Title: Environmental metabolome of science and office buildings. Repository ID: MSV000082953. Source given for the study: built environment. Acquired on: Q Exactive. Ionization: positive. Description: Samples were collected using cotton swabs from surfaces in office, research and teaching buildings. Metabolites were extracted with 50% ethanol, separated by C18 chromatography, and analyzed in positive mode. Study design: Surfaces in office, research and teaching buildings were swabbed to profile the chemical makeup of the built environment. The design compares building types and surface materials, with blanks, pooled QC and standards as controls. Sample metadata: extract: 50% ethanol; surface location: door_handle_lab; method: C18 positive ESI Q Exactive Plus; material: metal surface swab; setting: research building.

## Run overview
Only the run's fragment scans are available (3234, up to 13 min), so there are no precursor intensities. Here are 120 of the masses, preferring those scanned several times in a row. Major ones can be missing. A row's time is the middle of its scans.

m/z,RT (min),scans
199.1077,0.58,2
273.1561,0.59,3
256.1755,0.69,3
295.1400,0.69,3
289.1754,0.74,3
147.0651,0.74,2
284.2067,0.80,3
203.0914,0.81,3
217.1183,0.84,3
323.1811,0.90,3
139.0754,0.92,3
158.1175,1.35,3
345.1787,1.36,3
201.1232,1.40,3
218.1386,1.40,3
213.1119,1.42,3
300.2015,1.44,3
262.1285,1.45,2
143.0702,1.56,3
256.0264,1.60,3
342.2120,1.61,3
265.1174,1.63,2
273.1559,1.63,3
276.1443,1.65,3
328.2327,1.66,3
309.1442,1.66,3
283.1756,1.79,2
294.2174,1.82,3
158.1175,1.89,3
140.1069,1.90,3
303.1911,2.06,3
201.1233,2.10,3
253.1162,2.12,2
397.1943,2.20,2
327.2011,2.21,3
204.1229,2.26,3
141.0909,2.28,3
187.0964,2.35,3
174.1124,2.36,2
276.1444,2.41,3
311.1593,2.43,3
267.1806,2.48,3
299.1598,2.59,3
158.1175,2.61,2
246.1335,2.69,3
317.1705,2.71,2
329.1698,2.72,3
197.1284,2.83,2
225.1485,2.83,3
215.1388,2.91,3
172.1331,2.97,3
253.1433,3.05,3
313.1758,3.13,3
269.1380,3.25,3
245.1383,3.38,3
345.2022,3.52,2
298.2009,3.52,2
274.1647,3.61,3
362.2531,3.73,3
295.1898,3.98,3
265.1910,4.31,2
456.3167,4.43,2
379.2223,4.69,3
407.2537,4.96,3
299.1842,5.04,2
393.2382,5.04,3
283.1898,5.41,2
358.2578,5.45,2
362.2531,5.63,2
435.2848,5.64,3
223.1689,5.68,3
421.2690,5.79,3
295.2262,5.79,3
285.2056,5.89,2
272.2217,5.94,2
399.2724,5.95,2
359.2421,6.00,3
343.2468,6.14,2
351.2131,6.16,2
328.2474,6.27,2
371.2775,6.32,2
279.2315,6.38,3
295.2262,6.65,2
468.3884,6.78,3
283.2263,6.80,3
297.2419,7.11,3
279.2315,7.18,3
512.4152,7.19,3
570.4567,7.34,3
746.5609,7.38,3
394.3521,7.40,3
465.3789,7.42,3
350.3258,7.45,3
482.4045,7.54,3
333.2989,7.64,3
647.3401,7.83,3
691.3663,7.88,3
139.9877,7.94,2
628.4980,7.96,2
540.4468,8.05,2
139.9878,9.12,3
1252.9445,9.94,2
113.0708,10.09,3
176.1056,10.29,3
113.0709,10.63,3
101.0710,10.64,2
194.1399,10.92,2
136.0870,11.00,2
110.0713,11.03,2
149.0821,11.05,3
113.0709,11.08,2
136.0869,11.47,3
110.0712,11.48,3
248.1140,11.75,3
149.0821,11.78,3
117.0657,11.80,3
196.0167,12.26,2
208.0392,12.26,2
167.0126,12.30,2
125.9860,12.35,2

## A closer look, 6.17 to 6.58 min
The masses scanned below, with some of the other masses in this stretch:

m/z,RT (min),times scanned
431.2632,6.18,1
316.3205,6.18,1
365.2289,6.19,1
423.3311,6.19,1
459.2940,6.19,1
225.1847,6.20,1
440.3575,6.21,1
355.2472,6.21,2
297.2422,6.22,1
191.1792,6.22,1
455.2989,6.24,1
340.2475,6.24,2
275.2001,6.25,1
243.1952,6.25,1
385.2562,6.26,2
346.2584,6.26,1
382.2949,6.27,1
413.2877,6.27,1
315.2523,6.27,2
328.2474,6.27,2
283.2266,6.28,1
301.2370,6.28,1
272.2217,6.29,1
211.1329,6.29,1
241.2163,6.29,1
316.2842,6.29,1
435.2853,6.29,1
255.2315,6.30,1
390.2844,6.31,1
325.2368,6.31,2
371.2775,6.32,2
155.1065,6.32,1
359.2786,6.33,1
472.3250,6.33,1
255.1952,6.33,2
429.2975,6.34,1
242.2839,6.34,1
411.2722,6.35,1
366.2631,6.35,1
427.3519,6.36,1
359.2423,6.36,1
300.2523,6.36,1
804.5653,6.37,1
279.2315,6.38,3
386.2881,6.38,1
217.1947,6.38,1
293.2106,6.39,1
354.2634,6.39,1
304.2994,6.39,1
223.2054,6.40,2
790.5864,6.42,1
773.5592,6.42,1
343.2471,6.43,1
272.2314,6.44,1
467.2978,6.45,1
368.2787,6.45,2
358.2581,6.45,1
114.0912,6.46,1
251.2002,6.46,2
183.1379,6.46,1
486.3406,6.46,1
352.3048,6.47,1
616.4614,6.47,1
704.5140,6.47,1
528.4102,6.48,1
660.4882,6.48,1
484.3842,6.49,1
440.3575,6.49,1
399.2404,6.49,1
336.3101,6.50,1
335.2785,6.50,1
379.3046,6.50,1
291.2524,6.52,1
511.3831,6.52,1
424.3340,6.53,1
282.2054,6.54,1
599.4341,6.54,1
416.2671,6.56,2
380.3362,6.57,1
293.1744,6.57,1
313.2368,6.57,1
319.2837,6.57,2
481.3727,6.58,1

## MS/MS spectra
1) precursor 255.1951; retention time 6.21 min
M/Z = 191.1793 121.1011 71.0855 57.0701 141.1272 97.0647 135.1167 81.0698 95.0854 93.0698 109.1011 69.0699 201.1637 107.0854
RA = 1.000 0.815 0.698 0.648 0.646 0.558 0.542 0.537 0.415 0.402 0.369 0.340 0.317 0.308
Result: The ion is C15H27O3+.
Peak assignments:
- 201.1637: C15H21+ (loss of 3 H2O)
- 191.1793: C14H23+ (loss of CH2O2 + H2O)
- 141.1272: C9H17O+
- 135.1167: C10H15+
- 121.1011: C9H13+
- 109.1011: C8H13+
- 107.0854: C8H11+
- 97.0647: C6H9O+
- 95.0854: C7H11+
- 93.0698: C7H9+
- 81.0698: C6H9+
- 71.0855: C5H11+
- 69.0699: C5H9+
- 57.0701: C4H9+

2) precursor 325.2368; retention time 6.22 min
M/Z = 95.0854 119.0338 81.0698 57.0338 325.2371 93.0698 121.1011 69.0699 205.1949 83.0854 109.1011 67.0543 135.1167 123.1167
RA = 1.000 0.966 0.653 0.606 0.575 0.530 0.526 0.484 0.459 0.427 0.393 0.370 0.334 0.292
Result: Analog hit: MG 16:1 | [M+H-H2O]+ | delta +13.9793 | +O -H2. That gives C19H33O4+. Reads as CH2 oxidized to a carbonyl. The formula is firmer than the structure.
Peak assignments:
- 325.2371: C19H33O4+ (precursor)
- 135.1167: C10H15+
- 123.1167: C9H15+
- 121.1011: C9H13+
- 109.1011: C8H13+
- 95.0854: C7H11+
- 93.0698: C7H9+
- 83.0854: C6H11+
- 81.0698: C6H9+
- 69.0699: C5H9+
- 67.0543: C5H7+
- 57.0338: C3H5O+

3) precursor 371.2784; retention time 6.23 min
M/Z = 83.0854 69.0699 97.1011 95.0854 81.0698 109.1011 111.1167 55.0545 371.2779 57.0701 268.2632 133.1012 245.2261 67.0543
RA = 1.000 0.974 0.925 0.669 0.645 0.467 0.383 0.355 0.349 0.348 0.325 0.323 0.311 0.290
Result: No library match. No formula scored well. Small ions: 133.1012 C10H13+, 111.1167 C8H15+, 109.1011 C8H13+, 97.1011 C7H13+, 95.0854 C7H11+, 83.0854 C6H11+, 81.0698 C6H9+, 69.0699 C5H9+, 67.0543 C5H7+, 57.0701 C4H9+, 55.0545 C4H7+.

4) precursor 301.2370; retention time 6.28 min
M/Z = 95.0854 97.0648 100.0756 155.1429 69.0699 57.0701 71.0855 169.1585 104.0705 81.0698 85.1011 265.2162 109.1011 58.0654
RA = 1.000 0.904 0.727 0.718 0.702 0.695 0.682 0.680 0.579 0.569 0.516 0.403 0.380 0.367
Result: Best ion formula, uncertain: C17H33O4+.
Peak assignments:
- 265.2162: C17H29O2+ (loss of 2 H2O)
- 169.1585: C11H21O+
- 155.1429: C10H19O+
- 109.1011: C8H13+
- 97.0648: C6H9O+
- 95.0854: C7H11+
- 85.1011: C6H13+
- 81.0698: C6H9+
- 71.0855: C5H11+
- 69.0699: C5H9+
- 57.0701: C4H9+

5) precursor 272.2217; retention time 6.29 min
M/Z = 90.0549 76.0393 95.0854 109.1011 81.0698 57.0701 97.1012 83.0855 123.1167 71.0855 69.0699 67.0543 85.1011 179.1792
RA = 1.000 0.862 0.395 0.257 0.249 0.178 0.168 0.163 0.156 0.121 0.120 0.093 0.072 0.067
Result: C15H30NO3+; most likely C15H29NO3 as [M+H]+. No structure assigned. Class: Carboxylic acids and derivatives.
Peak assignments:
- 179.1792: C13H23+ (loss of C2H7NO3)
- 123.1167: C9H15+
- 109.1011: C8H13+
- 97.1012: C7H13+
- 95.0854: C7H11+
- 90.0549: C3H8NO2+
- 85.1011: C6H13+
- 83.0855: C6H11+
- 81.0698: C6H9+
- 76.0393: C2H6NO2+
- 71.0855: C5H11+
- 69.0699: C5H9+
- 67.0543: C5H7+
- 57.0701: C4H9+

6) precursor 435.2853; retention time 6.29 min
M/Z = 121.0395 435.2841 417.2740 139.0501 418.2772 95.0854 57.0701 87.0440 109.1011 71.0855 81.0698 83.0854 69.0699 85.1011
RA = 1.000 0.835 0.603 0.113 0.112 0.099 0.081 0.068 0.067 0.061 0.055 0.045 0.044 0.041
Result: Level 4: C24H39N2O5+.
Peak assignments:
- 435.2841: C24H39N2O5+ (precursor)
- 417.2740: C24H37N2O4+ (loss of H2O)
- 139.0501: C6H7N2O2+
- 121.0395: C6H5N2O+
- 109.1011: C8H13+
- 95.0854: C7H11+
- 87.0440: C4H7O2+
- 85.1011: C6H13+
- 83.0854: C6H11+
- 81.0698: C6H9+
- 71.0855: C5H11+
- 69.0699: C5H9+
- 57.0701: C4H9+

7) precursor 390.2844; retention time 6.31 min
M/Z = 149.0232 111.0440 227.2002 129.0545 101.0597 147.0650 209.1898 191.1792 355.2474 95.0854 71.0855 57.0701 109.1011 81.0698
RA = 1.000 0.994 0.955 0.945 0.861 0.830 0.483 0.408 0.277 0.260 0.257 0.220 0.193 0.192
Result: C20H40NO6+; most likely C20H36O6 as [M+NH4]+. No structure assigned. Class: Fatty Acyls.
Peak assignments:
- 355.2474: C20H35O5+ (loss of H2O + NH3)
- 227.2002: C14H27O2+
- 209.1898: C14H25O+
- 191.1792: C14H23+
- 149.0232: C8H5O3+
- 147.0650: C6H11O4+
- 129.0545: C6H9O3+
- 111.0440: C6H7O2+
- 109.1011: C8H13+
- 101.0597: C5H9O2+
- 95.0854: C7H11+
- 81.0698: C6H9+
- 71.0855: C5H11+
- 57.0701: C4H9+

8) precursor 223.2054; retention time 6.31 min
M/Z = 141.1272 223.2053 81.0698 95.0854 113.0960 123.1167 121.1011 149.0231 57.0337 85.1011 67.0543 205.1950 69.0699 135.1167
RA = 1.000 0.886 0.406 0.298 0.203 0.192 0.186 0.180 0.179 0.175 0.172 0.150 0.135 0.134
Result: The ion is C15H27O+.
Peak assignments:
- 223.2053: C15H27O+ (precursor)
- 205.1950: C15H25+ (loss of H2O)
- 141.1272: C9H17O+ (loss of C6H10)
- 135.1167: C10H15+ (loss of C5H12O)
- 123.1167: C9H15+
- 121.1011: C9H13+
- 113.0960: C7H13O+
- 95.0854: C7H11+
- 85.1011: C6H13+
- 81.0698: C6H9+
- 69.0699: C5H9+
- 67.0543: C5H7+
- 57.0337: C3H5O+

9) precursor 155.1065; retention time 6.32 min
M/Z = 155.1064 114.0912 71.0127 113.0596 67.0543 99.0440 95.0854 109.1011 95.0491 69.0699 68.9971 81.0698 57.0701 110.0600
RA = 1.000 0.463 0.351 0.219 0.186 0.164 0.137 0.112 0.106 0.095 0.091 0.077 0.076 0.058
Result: C9H15O2+; most likely C9H14O2 as [M+H]+. No structure assigned.
Peak assignments:
- 155.1064: C9H15O2+ (precursor)
- 113.0596: C6H9O2+ (loss of C3H6)
- 109.1011: C8H13+ (loss of CH2O2)
- 99.0440: C5H7O2+ (loss of C4H8)
- 95.0854: C7H11+ (loss of C2H4O2)
- 95.0491: C6H7O+ (loss of C3H8O)
- 81.0698: C6H9+ (loss of C3H6O2)
- 71.0127: C3H3O2+ (loss of C6H12)
- 69.0699: C5H9+ (loss of C4H6O2)
- 68.9971: C3HO2+ (loss of C6H14)
- 67.0543: C5H7+ (loss of C4H8O2)
- 57.0701: C4H9+ (loss of C5H6O2)

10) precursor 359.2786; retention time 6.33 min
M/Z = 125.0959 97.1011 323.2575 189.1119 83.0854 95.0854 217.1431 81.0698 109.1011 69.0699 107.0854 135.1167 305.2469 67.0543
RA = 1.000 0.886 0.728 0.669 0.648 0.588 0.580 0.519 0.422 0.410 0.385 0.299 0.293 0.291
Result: C20H39O5+; most likely C20H38O5 as [M+H]+. No structure assigned.
Peak assignments:
- 323.2575: C20H35O3+ (loss of 2 H2O)
- 305.2469: C20H33O2+ (loss of 3 H2O)
- 217.1431: C11H21O4+
- 189.1119: C9H17O4+
- 135.1167: C10H15+
- 125.0959: C8H13O+
- 109.1011: C8H13+
- 107.0854: C8H11+
- 97.1011: C7H13+
- 95.0854: C7H11+
- 83.0854: C6H11+
- 81.0698: C6H9+
- 69.0699: C5H9+
- 67.0543: C5H7+

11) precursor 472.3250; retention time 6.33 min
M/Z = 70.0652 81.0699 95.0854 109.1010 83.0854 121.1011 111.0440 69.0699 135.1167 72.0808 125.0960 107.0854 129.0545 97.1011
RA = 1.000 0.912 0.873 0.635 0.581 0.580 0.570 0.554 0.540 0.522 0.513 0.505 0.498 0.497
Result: Best ion formula, uncertain: C25H46NO7+. A better scan would help confirm this.
Peak assignments:
- 135.1167: C10H15+
- 129.0545: C6H9O3+
- 125.0960: C8H13O+
- 121.1011: C9H13+
- 111.0440: C6H7O2+
- 109.1010: C8H13+
- 107.0854: C8H11+
- 97.1011: C7H13+
- 95.0854: C7H11+
- 83.0854: C6H11+
- 81.0699: C6H9+
- 69.0699: C5H9+

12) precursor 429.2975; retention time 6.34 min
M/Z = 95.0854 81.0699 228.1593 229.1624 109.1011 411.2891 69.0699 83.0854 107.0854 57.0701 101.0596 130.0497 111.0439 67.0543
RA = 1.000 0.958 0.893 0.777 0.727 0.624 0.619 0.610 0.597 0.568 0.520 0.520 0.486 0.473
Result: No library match. No formula scored well. Small ions: 130.0497 C5H8NO3+, 111.0439 C6H7O2+, 109.1011 C8H13+, 107.0854 C8H11+, 101.0596 C5H9O2+, 95.0854 C7H11+, 83.0854 C6H11+, 81.0699 C6H9+, 69.0699 C5H9+, 67.0543 C5H7+, 57.0701 C4H9+.

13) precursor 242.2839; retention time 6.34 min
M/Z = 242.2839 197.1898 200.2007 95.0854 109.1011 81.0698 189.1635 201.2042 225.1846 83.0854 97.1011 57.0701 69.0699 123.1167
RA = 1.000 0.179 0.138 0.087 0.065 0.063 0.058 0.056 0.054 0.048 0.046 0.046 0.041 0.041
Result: Best ion formula, uncertain: C16H36N+.

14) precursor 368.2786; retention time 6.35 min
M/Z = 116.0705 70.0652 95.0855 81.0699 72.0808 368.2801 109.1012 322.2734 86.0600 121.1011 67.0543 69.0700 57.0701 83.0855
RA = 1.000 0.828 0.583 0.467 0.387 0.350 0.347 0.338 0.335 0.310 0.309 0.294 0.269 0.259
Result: The ion is C21H38NO4+.
Peak assignments:
- 368.2801: C21H38NO4+ (precursor)
- 322.2734: C20H36NO2+ (loss of CH2O2)
- 121.1011: C9H13+
- 116.0705: C5H10NO2+
- 109.1012: C8H13+
- 95.0855: C7H11+
- 86.0600: C4H8NO+
- 83.0855: C6H11+
- 81.0699: C6H9+
- 72.0808: C4H10N+
- 70.0652: C4H8N+
- 69.0700: C5H9+
- 67.0543: C5H7+
- 57.0701: C4H9+

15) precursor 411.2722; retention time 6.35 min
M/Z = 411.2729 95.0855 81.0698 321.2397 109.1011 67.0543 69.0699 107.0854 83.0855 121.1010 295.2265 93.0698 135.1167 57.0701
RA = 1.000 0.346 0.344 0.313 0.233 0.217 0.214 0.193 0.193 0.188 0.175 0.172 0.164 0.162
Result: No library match. No formula scored well. Small ions: 135.1167 C10H15+, 121.1010 C9H13+, 109.1011 C8H13+, 107.0854 C8H11+, 95.0855 C7H11+, 93.0698 C7H9+, 83.0855 C6H11+, 81.0698 C6H9+, 69.0699 C5H9+, 67.0543 C5H7+, 57.0701 C4H9+.

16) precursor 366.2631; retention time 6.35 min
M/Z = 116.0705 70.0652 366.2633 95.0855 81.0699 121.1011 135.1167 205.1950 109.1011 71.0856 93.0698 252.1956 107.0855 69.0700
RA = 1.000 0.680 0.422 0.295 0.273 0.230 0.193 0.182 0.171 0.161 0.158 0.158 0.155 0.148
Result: C21H36NO4+; most likely C21H35NO4 as [M+H]+. No structure assigned.
Peak assignments:
- 366.2633: C21H36NO4+ (precursor)
- 252.1956: C15H26NO2+
- 205.1950: C15H25+
- 135.1167: C10H15+
- 121.1011: C9H13+
- 116.0705: C5H10NO2+
- 109.1011: C8H13+
- 107.0855: C8H11+
- 95.0855: C7H11+
- 93.0698: C7H9+
- 81.0699: C6H9+
- 71.0856: C5H11+
- 70.0652: C4H8N+
- 69.0700: C5H9+

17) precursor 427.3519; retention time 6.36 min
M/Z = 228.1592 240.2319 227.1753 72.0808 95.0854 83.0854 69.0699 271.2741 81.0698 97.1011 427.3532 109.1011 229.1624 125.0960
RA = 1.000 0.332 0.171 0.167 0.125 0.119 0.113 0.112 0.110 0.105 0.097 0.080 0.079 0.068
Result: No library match. Tentative formulas, best first: C24H47N2O4+ 0.62. The first would be C24H46N2O4 as [M+H]+. Assuming C24H47N2O4+: assigned ions: 271.2741 C16H35N2O+, 240.2319 C15H30NO+, 228.1592 C12H22NO3+, 227.1753 C12H23N2O2+, 125.0960 C8H13O+, 109.1011 C8H13+, 97.1011 C7H13+, 95.0854 C7H11+, 83.0854 C6H11+, 81.0698 C6H9+, 72.0808 C4H10N+, 69.0699 C5H9+.

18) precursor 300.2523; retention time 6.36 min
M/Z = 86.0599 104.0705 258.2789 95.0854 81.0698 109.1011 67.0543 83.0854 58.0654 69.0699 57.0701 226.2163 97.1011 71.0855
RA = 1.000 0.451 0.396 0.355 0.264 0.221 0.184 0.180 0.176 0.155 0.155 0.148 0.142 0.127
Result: The ion is C17H34NO3+.
Peak assignments:
- 226.2163: C14H28NO+ (loss of C3H6O2)
- 109.1011: C8H13+
- 104.0705: C4H10NO2+
- 97.1011: C7H13+
- 95.0854: C7H11+
- 86.0599: C4H8NO+
- 83.0854: C6H11+
- 81.0698: C6H9+
- 71.0855: C5H11+
- 69.0699: C5H9+
- 67.0543: C5H7+
- 58.0654: C3H8N+
- 57.0701: C4H9+

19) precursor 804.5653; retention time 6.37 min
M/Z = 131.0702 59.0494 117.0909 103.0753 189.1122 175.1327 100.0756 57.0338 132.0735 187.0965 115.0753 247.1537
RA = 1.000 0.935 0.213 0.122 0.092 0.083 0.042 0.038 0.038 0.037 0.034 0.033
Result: Best ion formula, uncertain: C39H82NO15+.
Peak assignments:
- 189.1122: C9H17O4+
- 175.1327: C9H19O3+
- 131.0702: C6H11O3+
- 117.0909: C6H13O2+
- 103.0753: C5H11O2+
- 59.0494: C3H7O+
Possible structures for C39H78O15 [M+NH4]+ (probability):
- CC(O)COC(C)COC(C)COC(C)COC(C)COC(C)COC(C)COC(C)COC(C)COC(C)COC(C)COC(C)COC(C)C(=O)O (in silico) (0.11)
- CC(O)COC(C)COC(C)COC(C)COC(C)COC(C)COC(C)COC(C)COC(C)COC(C)COC(C)COC(C)COCCC(=O)O (0.06)
- something else (0.83)

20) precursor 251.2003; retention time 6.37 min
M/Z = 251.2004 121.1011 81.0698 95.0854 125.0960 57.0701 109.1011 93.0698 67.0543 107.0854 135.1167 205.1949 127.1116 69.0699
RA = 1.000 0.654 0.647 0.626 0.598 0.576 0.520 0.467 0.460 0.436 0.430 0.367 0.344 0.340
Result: The ion is C16H27O2+.
Peak assignments:
- 251.2004: C16H27O2+ (precursor)
- 205.1949: C15H25+ (loss of CH2O2)
- 135.1167: C10H15+
- 127.1116: C8H15O+
- 125.0960: C8H13O+
- 121.1011: C9H13+
- 109.1011: C8H13+
- 107.0854: C8H11+
- 95.0854: C7H11+
- 93.0698: C7H9+
- 81.0698: C6H9+
- 69.0699: C5H9+
- 67.0543: C5H7+
- 57.0701: C4H9+

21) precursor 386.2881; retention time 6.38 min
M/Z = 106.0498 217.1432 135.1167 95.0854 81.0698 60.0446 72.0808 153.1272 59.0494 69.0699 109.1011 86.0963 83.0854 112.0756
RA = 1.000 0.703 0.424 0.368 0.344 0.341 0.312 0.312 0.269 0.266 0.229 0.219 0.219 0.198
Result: Best ion formula, uncertain: C21H40NO5+. A better scan would help confirm this.
Peak assignments:
- 217.1432: C11H21O4+
- 153.1272: C10H17O+
- 135.1167: C10H15+
- 112.0756: C6H10NO+
- 109.1011: C8H13+
- 106.0498: C3H8NO3+
- 95.0854: C7H11+
- 86.0963: C5H12N+
- 83.0854: C6H11+
- 81.0698: C6H9+
- 72.0808: C4H10N+
- 69.0699: C5H9+
- 60.0446: C2H6NO+
- 59.0494: C3H7O+

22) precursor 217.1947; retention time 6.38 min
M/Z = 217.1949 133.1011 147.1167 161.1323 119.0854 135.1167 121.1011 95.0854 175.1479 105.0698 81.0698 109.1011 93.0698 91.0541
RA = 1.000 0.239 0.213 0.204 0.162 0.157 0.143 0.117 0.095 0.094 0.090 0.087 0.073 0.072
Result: The ion is C16H25+.
Peak assignments:
- 217.1949: C16H25+ (precursor)
- 175.1479: C13H19+ (loss of C3H6)
- 161.1323: C12H17+ (loss of C4H8)
- 147.1167: C11H15+ (loss of C5H10)
- 135.1167: C10H15+ (loss of C6H10)
- 133.1011: C10H13+ (loss of C6H12)
- 121.1011: C9H13+ (loss of C7H12)
- 119.0854: C9H11+ (loss of C7H14)
- 109.1011: C8H13+
- 105.0698: C8H9+
- 95.0854: C7H11+
- 93.0698: C7H9+
- 91.0541: C7H7+
- 81.0698: C6H9+

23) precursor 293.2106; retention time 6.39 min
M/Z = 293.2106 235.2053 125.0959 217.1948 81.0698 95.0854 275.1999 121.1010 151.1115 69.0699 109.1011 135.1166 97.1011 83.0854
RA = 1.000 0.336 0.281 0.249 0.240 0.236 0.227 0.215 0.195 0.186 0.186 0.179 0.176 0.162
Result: The ion is C18H29O3+.
Peak assignments:
- 293.2106: C18H29O3+ (precursor)
- 275.1999: C18H27O2+ (loss of H2O)
- 235.2053: C16H27O+ (loss of C2H2O2)
- 217.1948: C16H25+ (loss of C2H4O3)
- 151.1115: C10H15O+
- 135.1166: C10H15+
- 125.0959: C8H13O+
- 121.1010: C9H13+
- 109.1011: C8H13+
- 97.1011: C7H13+
- 95.0854: C7H11+
- 83.0854: C6H11+
- 81.0698: C6H9+
- 69.0699: C5H9+

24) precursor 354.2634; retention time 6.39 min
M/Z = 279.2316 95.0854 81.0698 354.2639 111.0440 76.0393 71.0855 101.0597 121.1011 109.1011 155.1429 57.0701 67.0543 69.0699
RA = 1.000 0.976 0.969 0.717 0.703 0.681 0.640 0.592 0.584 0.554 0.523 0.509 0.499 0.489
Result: Tentatively the lipid FA 18:2;O amide of glycine (C20H35NO4, [M+H]+).
Peak assignments:
- 354.2639: C20H36NO4+ (precursor)
- 279.2316: C18H31O2+ (loss of C2H5NO2)
- 155.1429: C10H19O+
- 121.1011: C9H13+
- 111.0440: C6H7O2+
- 109.1011: C8H13+
- 101.0597: C5H9O2+
- 95.0854: C7H11+
- 81.0698: C6H9+
- 76.0393: C2H6NO2+
- 71.0855: C5H11+
- 69.0699: C5H9+
- 67.0543: C5H7+
- 57.0701: C4H9+

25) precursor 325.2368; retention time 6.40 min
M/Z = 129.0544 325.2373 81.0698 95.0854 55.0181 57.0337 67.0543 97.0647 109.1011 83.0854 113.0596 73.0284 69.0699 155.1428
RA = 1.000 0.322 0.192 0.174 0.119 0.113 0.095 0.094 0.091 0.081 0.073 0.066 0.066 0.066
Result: The ion is C19H33O4+.
Peak assignments:
- 325.2373: C19H33O4+ (precursor)
- 155.1428: C10H19O+
- 129.0544: C6H9O3+
- 113.0596: C6H9O2+
- 109.1011: C8H13+
- 97.0647: C6H9O+
- 95.0854: C7H11+
- 83.0854: C6H11+
- 81.0698: C6H9+
- 73.0284: C3H5O2+
- 69.0699: C5H9+
- 67.0543: C5H7+
- 57.0337: C3H5O+
- 55.0181: C3H3O+

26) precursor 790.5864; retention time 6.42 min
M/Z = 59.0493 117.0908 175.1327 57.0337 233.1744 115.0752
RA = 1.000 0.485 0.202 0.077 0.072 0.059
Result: [M+NH4]+ of C39H80O14, probably CC(O)COC(C)COC(C)COC(C)COC(C)COC(C)COC(C)COC(C)COC(C)COC(C)COC(C)COC(C)COC(C)CO. Class: Organooxygen compounds.
Peak assignments:
- 233.1744: C12H25O4+
- 175.1327: C9H19O3+
- 117.0908: C6H13O2+
- 115.0752: C6H11O2+
- 59.0493: C3H7O+
- 57.0337: C3H5O+
Possible structures for C39H80O14 [M+NH4]+ (probability):
- CC(O)COC(C)COC(C)COC(C)COC(C)COC(C)COC(C)COC(C)COC(C)COC(C)COC(C)COC(C)COC(C)CO (0.77)
- something else (0.23)

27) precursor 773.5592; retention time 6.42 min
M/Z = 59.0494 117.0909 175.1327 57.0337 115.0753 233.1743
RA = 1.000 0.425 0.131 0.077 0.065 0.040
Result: Elutes with scan 26, and the two masses fit one molecule, C39H80O14, as [M+NH4]+ there and [M+H]+ here. The ion is then C39H81O14+.
Peak assignments:
- 175.1327: C9H19O3+
- 117.0909: C6H13O2+
- 115.0753: C6H11O2+
- 59.0494: C3H7O+
- 57.0337: C3H5O+

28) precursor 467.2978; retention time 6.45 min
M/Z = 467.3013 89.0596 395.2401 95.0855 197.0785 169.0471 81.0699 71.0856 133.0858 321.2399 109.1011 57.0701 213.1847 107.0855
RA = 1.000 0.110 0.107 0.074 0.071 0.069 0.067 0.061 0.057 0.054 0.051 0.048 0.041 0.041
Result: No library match. No formula scored well. Neutral losses: C6H10O4 to 321.2399. Small ions: 133.0858 C6H13O3+, 109.1011 C8H13+, 107.0855 C8H11+, 95.0855 C7H11+, 89.0596 C4H9O2+, 81.0699 C6H9+, 71.0856 C5H11+, 57.0701 C4H9+.

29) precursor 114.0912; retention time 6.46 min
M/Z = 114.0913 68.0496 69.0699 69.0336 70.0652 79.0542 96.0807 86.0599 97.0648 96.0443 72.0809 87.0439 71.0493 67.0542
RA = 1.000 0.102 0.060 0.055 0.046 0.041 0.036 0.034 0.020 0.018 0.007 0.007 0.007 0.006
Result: The ion is C6H12NO+.
Peak assignments:
- 114.0913: C6H12NO+ (precursor)
- 97.0648: C6H9O+ (loss of NH3)
- 96.0807: C6H10N+ (loss of H2O)
- 86.0599: C4H8NO+ (loss of C2H4)
- 79.0542: C6H7+ (loss of H2O + NH3)
- 72.0809: C4H10N+ (loss of C2H2O)
- 71.0493: C4H7O+ (loss of C2H5N)
- 70.0652: C4H8N+ (loss of C2H4O)
- 69.0699: C5H9+ (loss of CH3NO)
- 69.0336: C4H5O+ (loss of C2H7N)
- 68.0496: C4H6N+ (loss of C2H6O)
- 67.0542: C5H7+ (loss of CH5NO)

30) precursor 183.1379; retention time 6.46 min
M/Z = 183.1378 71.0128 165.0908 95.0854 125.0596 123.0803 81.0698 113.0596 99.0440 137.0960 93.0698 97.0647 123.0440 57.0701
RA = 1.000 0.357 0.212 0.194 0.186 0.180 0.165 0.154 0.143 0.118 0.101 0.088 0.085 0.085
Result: The ion is C11H19O2+.
Peak assignments:
- 183.1378: C11H19O2+ (precursor)
- 137.0960: C9H13O+ (loss of C2H6O)
- 125.0596: C7H9O2+ (loss of C4H10)
- 123.0803: C8H11O+ (loss of C3H8O)
- 113.0596: C6H9O2+ (loss of C5H10)
- 99.0440: C5H7O2+ (loss of C6H12)
- 97.0647: C6H9O+ (loss of C5H10O)
- 95.0854: C7H11+ (loss of C4H8O2)
- 93.0698: C7H9+ (loss of C4H10O2)
- 81.0698: C6H9+
- 71.0128: C3H3O2+
- 57.0701: C4H9+

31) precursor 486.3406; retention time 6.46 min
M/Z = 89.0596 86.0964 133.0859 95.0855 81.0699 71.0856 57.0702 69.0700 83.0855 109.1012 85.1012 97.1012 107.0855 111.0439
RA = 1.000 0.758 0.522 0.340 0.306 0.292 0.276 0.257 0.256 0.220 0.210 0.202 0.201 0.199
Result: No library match. Tentative formulas, best first: C26H48NO7+ 0.88. The first would be C26H47NO7 as [M+H]+. Assuming C26H48NO7+: fragment formulas: 111.0439 C6H7O2+, 109.1012 C8H13+, 107.0855 C8H11+, 97.1012 C7H13+, 95.0855 C7H11+, 86.0964 C5H12N+, 85.1012 C6H13+, 83.0855 C6H11+, 81.0699 C6H9+, 71.0856 C5H11+, 69.0700 C5H9+, 57.0702 C4H9+.

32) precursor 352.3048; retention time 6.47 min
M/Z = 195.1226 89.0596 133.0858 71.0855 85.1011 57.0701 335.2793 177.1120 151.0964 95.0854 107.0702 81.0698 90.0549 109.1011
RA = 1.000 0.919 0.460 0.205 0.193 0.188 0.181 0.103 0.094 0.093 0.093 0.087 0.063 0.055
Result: C18H42NO5+; most likely C18H38O5 as [M+NH4]+. No structure assigned. Class: Organooxygen compounds.
Peak assignments:
- 335.2793: C18H39O5+ (loss of NH3)
- 195.1226: C8H19O5+
- 151.0964: C6H15O4+
- 109.1011: C8H13+
- 107.0702: C4H11O3+
- 95.0854: C7H11+
- 85.1011: C6H13+
- 81.0698: C6H9+
- 71.0855: C5H11+
- 57.0701: C4H9+
Possible structures for C18H38O5 [M+NH4]+ (probability):
- 2-[2-[2-(2-decoxyethoxy)ethoxy]ethoxy]ethanol, CCCCCCCCCCOCCOCCOCCOCCO (0.44)
- 2-[2-[2-[2-(8-methylnonoxy)ethoxy]ethoxy]ethoxy]ethanol, CC(C)CCCCCCCOCCOCCOCCOCCO (0.04)
- something else (0.52)

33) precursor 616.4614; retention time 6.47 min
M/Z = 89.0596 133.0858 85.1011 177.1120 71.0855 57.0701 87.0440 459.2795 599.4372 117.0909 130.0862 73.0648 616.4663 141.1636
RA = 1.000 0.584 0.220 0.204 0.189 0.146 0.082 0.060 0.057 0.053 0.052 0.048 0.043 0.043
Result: The ion is C30H66NO11+.
Peak assignments:
- 616.4663: C30H66NO11+ (precursor)
- 599.4372: C30H63O11+ (loss of NH3)
- 459.2795: C20H43O11+
- 177.1120: C8H17O4+
- 141.1636: C10H21+
- 133.0858: C6H13O3+
- 117.0909: C6H13O2+
- 89.0596: C4H9O2+
- 87.0440: C4H7O2+
- 85.1011: C6H13+
- 73.0648: C4H9O+
- 71.0855: C5H11+
- 57.0701: C4H9+

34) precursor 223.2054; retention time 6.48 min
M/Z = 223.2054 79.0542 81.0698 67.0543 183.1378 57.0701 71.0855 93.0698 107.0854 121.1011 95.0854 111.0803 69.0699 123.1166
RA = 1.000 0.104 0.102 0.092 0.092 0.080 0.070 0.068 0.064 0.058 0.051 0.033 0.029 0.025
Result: C15H27O+; most likely C15H26O as [M+H]+. No structure assigned.
Peak assignments:
- 223.2054: C15H27O+ (precursor)
- 123.1166: C9H15+
- 121.1011: C9H13+
- 111.0803: C7H11O+
- 107.0854: C8H11+
- 95.0854: C7H11+
- 93.0698: C7H9+
- 81.0698: C6H9+
- 79.0542: C6H7+
- 71.0855: C5H11+
- 69.0699: C5H9+
- 67.0543: C5H7+
- 57.0701: C4H9+
Possible structures for C15H26O [M+H]+ (probability):
- nerolidol, C=CC(C)(O)CCC=C(C)CCC=C(C)C (0.11)
- Bisabolol, CC(C)=CCCC(C)(O)C1CC=C(C)CC1 (0.09)
- something else (0.80)

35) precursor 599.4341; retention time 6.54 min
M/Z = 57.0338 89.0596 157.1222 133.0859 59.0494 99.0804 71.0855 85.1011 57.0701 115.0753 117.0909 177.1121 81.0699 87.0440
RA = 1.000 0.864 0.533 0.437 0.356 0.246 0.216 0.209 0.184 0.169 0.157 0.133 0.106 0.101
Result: Tentatively CCCCCCCCCCOCCOCCOCCOCCOCCOCCOCCOCCOCCOCCO or a related isomer (C30H62O11, [M+H]+). Class: Organooxygen compounds.
Peak assignments:
- 177.1121: C8H17O4+
- 157.1222: C9H17O2+
- 133.0859: C6H13O3+
- 117.0909: C6H13O2+
- 115.0753: C6H11O2+
- 99.0804: C6H11O+
- 89.0596: C4H9O2+
- 87.0440: C4H7O2+
- 85.1011: C6H13+
- 81.0699: C6H9+
- 71.0855: C5H11+
- 59.0494: C3H7O+
- 57.0701: C4H9+
- 57.0338: C3H5O+

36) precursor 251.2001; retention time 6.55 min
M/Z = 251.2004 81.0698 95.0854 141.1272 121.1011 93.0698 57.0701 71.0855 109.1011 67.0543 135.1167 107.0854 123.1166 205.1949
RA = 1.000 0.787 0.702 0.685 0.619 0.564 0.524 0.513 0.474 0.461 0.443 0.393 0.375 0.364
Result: The ion is C16H27O2+.
Peak assignments:
- 251.2004: C16H27O2+ (precursor)
- 205.1949: C15H25+ (loss of CH2O2)
- 141.1272: C9H17O+
- 135.1167: C10H15+
- 123.1166: C9H15+
- 121.1011: C9H13+
- 109.1011: C8H13+
- 107.0854: C8H11+
- 95.0854: C7H11+
- 93.0698: C7H9+
- 81.0698: C6H9+
- 71.0855: C5H11+
- 67.0543: C5H7+
- 57.0701: C4H9+

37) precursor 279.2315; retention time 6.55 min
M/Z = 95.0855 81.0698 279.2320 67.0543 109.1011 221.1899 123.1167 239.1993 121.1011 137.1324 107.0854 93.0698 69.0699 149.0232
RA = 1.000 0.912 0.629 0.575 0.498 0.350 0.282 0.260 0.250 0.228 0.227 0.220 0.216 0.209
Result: The ion is C18H31O2+.
Peak assignments:
- 279.2320: C18H31O2+ (precursor)
- 221.1899: C15H25O+ (loss of C3H6O)
- 137.1324: C10H17+
- 123.1167: C9H15+
- 121.1011: C9H13+
- 109.1011: C8H13+
- 107.0854: C8H11+
- 95.0855: C7H11+
- 93.0698: C7H9+
- 81.0698: C6H9+
- 69.0699: C5H9+
- 67.0543: C5H7+

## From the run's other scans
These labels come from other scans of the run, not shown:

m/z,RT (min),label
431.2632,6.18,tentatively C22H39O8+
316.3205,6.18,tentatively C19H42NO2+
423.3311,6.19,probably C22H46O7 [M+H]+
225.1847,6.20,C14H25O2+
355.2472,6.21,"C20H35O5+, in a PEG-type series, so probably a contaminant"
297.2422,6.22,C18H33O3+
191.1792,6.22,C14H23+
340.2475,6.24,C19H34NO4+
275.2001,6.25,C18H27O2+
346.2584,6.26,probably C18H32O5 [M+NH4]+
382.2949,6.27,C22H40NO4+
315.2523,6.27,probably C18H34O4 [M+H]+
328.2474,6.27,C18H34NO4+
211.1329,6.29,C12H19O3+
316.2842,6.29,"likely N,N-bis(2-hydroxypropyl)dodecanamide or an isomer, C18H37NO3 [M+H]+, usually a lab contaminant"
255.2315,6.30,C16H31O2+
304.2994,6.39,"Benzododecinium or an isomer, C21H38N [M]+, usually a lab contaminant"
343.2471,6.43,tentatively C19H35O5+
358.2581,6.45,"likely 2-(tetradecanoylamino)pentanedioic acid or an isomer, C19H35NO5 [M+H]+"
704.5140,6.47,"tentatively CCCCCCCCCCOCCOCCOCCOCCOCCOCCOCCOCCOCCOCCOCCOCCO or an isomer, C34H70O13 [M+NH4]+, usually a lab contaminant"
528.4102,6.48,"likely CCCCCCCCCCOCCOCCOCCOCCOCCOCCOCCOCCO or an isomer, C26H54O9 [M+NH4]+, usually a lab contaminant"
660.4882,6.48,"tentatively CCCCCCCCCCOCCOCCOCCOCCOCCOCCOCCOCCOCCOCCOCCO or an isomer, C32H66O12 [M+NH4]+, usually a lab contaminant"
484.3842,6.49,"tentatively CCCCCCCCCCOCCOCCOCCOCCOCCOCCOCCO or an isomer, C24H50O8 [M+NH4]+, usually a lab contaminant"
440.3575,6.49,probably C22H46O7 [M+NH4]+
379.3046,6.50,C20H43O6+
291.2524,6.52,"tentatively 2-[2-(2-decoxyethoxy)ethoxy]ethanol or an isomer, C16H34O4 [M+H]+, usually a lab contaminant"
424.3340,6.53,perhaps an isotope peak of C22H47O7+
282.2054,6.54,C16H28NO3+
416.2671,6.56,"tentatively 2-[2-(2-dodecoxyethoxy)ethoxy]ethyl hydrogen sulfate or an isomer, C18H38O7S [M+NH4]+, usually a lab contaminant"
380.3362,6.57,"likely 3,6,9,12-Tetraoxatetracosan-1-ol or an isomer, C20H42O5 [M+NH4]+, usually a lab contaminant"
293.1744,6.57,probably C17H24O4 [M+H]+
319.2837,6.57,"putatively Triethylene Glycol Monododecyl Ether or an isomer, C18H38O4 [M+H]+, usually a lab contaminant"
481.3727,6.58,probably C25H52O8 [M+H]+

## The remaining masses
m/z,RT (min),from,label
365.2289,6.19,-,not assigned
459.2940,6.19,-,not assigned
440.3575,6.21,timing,probably [M+NH4]+ of the molecule that gives 423.3311 (C22H46O7)
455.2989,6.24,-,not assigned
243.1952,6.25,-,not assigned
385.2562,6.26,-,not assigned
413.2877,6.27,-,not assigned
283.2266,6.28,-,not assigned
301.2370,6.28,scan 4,tentatively C17H33O4+
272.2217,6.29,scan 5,probably C15H29NO3 [M+H]+
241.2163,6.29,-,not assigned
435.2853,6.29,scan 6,C24H39N2O5+
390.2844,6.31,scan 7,probably C20H36O6 [M+NH4]+
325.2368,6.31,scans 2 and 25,C19H33O4+
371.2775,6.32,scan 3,not assigned
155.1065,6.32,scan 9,probably C9H14O2 [M+H]+
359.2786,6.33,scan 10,probably C20H38O5 [M+H]+
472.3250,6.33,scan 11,tentatively C25H46NO7+
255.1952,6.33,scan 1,C15H27O3+
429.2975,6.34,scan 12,not assigned
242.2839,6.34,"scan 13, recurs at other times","tentatively C16H36N+ (perhaps background, or a peak's tail)"
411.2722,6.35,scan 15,not assigned
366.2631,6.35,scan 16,probably C21H35NO4 [M+H]+
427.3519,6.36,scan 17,not assigned
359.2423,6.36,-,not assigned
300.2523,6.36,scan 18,C17H34NO3+
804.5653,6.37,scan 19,tentatively C39H82NO15+
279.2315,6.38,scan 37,C18H31O2+
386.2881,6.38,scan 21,tentatively C21H40NO5+
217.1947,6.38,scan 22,C16H25+
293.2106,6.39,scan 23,C18H29O3+
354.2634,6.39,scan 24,"tentatively FA 18:2;O amide of glycine, C20H35NO4 [M+H]+"
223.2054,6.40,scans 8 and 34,probably C15H26O [M+H]+
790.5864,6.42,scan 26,"likely CC(O)COC(C)COC(C)COC(C)COC(C)COC(C)COC(C)COC(C)COC(C)COC(C)COC(C)COC(C)COC(C)CO, C39H80O14 [M+NH4]+, usually a lab contaminant"
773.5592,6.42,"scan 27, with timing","probably [M+H]+ of the molecule that gives 790.5864 (C39H80O14), usually a lab contaminant"
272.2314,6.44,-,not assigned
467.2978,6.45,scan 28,not assigned
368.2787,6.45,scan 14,C21H38NO4+
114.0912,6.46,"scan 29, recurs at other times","C6H12NO+ (perhaps background, or a peak's tail)"
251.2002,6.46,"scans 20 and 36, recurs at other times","C16H27O2+ (perhaps background, or a peak's tail)"
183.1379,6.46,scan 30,C11H19O2+
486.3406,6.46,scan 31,not assigned
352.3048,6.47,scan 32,probably C18H38O5 [M+NH4]+
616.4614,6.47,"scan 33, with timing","probably [M+NH4]+ of the molecule that gives 599.4341 (tentatively CCCCCCCCCCOCCOCCOCCOCCOCCOCCOCCOCCOCCOCCO or an isomer), usually a lab contaminant"
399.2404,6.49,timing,"probably [M+H]+ of the molecule that gives 416.2671 (C18H38O7S), usually a lab contaminant"
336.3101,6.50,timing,"probably [M+NH4]+ of the molecule that gives 319.2837 (putatively Triethylene Glycol Monododecyl Ether or an isomer), usually a lab contaminant"
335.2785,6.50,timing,probably [M+H]+ of the molecule that gives 352.3048 (C18H38O5)
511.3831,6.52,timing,"probably [M+H]+ of the molecule that gives 528.4102 (likely CCCCCCCCCCOCCOCCOCCOCCOCCOCCOCCOCCO or an isomer), usually a lab contaminant"
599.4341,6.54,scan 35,"tentatively CCCCCCCCCCOCCOCCOCCOCCOCCOCCOCCOCCOCCOCCO or an isomer, C30H62O11 [M+H]+, usually a lab contaminant"
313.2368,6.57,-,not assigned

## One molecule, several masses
- At 6.19 min, 2 masses probably come from one molecule, C22H46O7: 423.3311 [M+H]+ and 440.3575 [M+NH4]+.
- At 6.42 min, 2 masses probably come from one molecule, likely CC(O)COC(C)COC(C)COC(C)COC(C)COC(C)COC(C)COC(C)COC(C)COC(C)COC(C)COC(C)COC(C)CO (C39H80O14), usually a lab contaminant: 790.5864 [M+NH4]+ and 773.5592 [M+H]+.
- At 6.47 min, 2 masses probably come from one molecule, C18H38O5: 352.3048 [M+NH4]+ and 335.2785 [M+H]+.
- At 6.48 min, 2 masses probably come from one molecule, likely CCCCCCCCCCOCCOCCOCCOCCOCCOCCOCCOCCO or an isomer (C26H54O9), usually a lab contaminant: 528.4102 [M+NH4]+ and 511.3831 [M+H]+.
- At 6.54 min, 2 masses probably come from one molecule, tentatively CCCCCCCCCCOCCOCCOCCOCCOCCOCCOCCOCCOCCOCCO or an isomer (C30H62O11), usually a lab contaminant: 599.4341 [M+H]+ and 616.4614 [M+NH4]+.
- At 6.56 min, 2 masses probably come from one molecule, tentatively 2-[2-(2-dodecoxyethoxy)ethoxy]ethyl hydrogen sulfate or an isomer (C18H38O7S), usually a lab contaminant: 416.2671 [M+NH4]+ and 399.2404 [M+H]+.
- At 6.57 min, 2 masses probably come from one molecule, putatively Triethylene Glycol Monododecyl Ether or an isomer (C18H38O4), usually a lab contaminant: 319.2837 [M+H]+ and 336.3101 [M+NH4]+.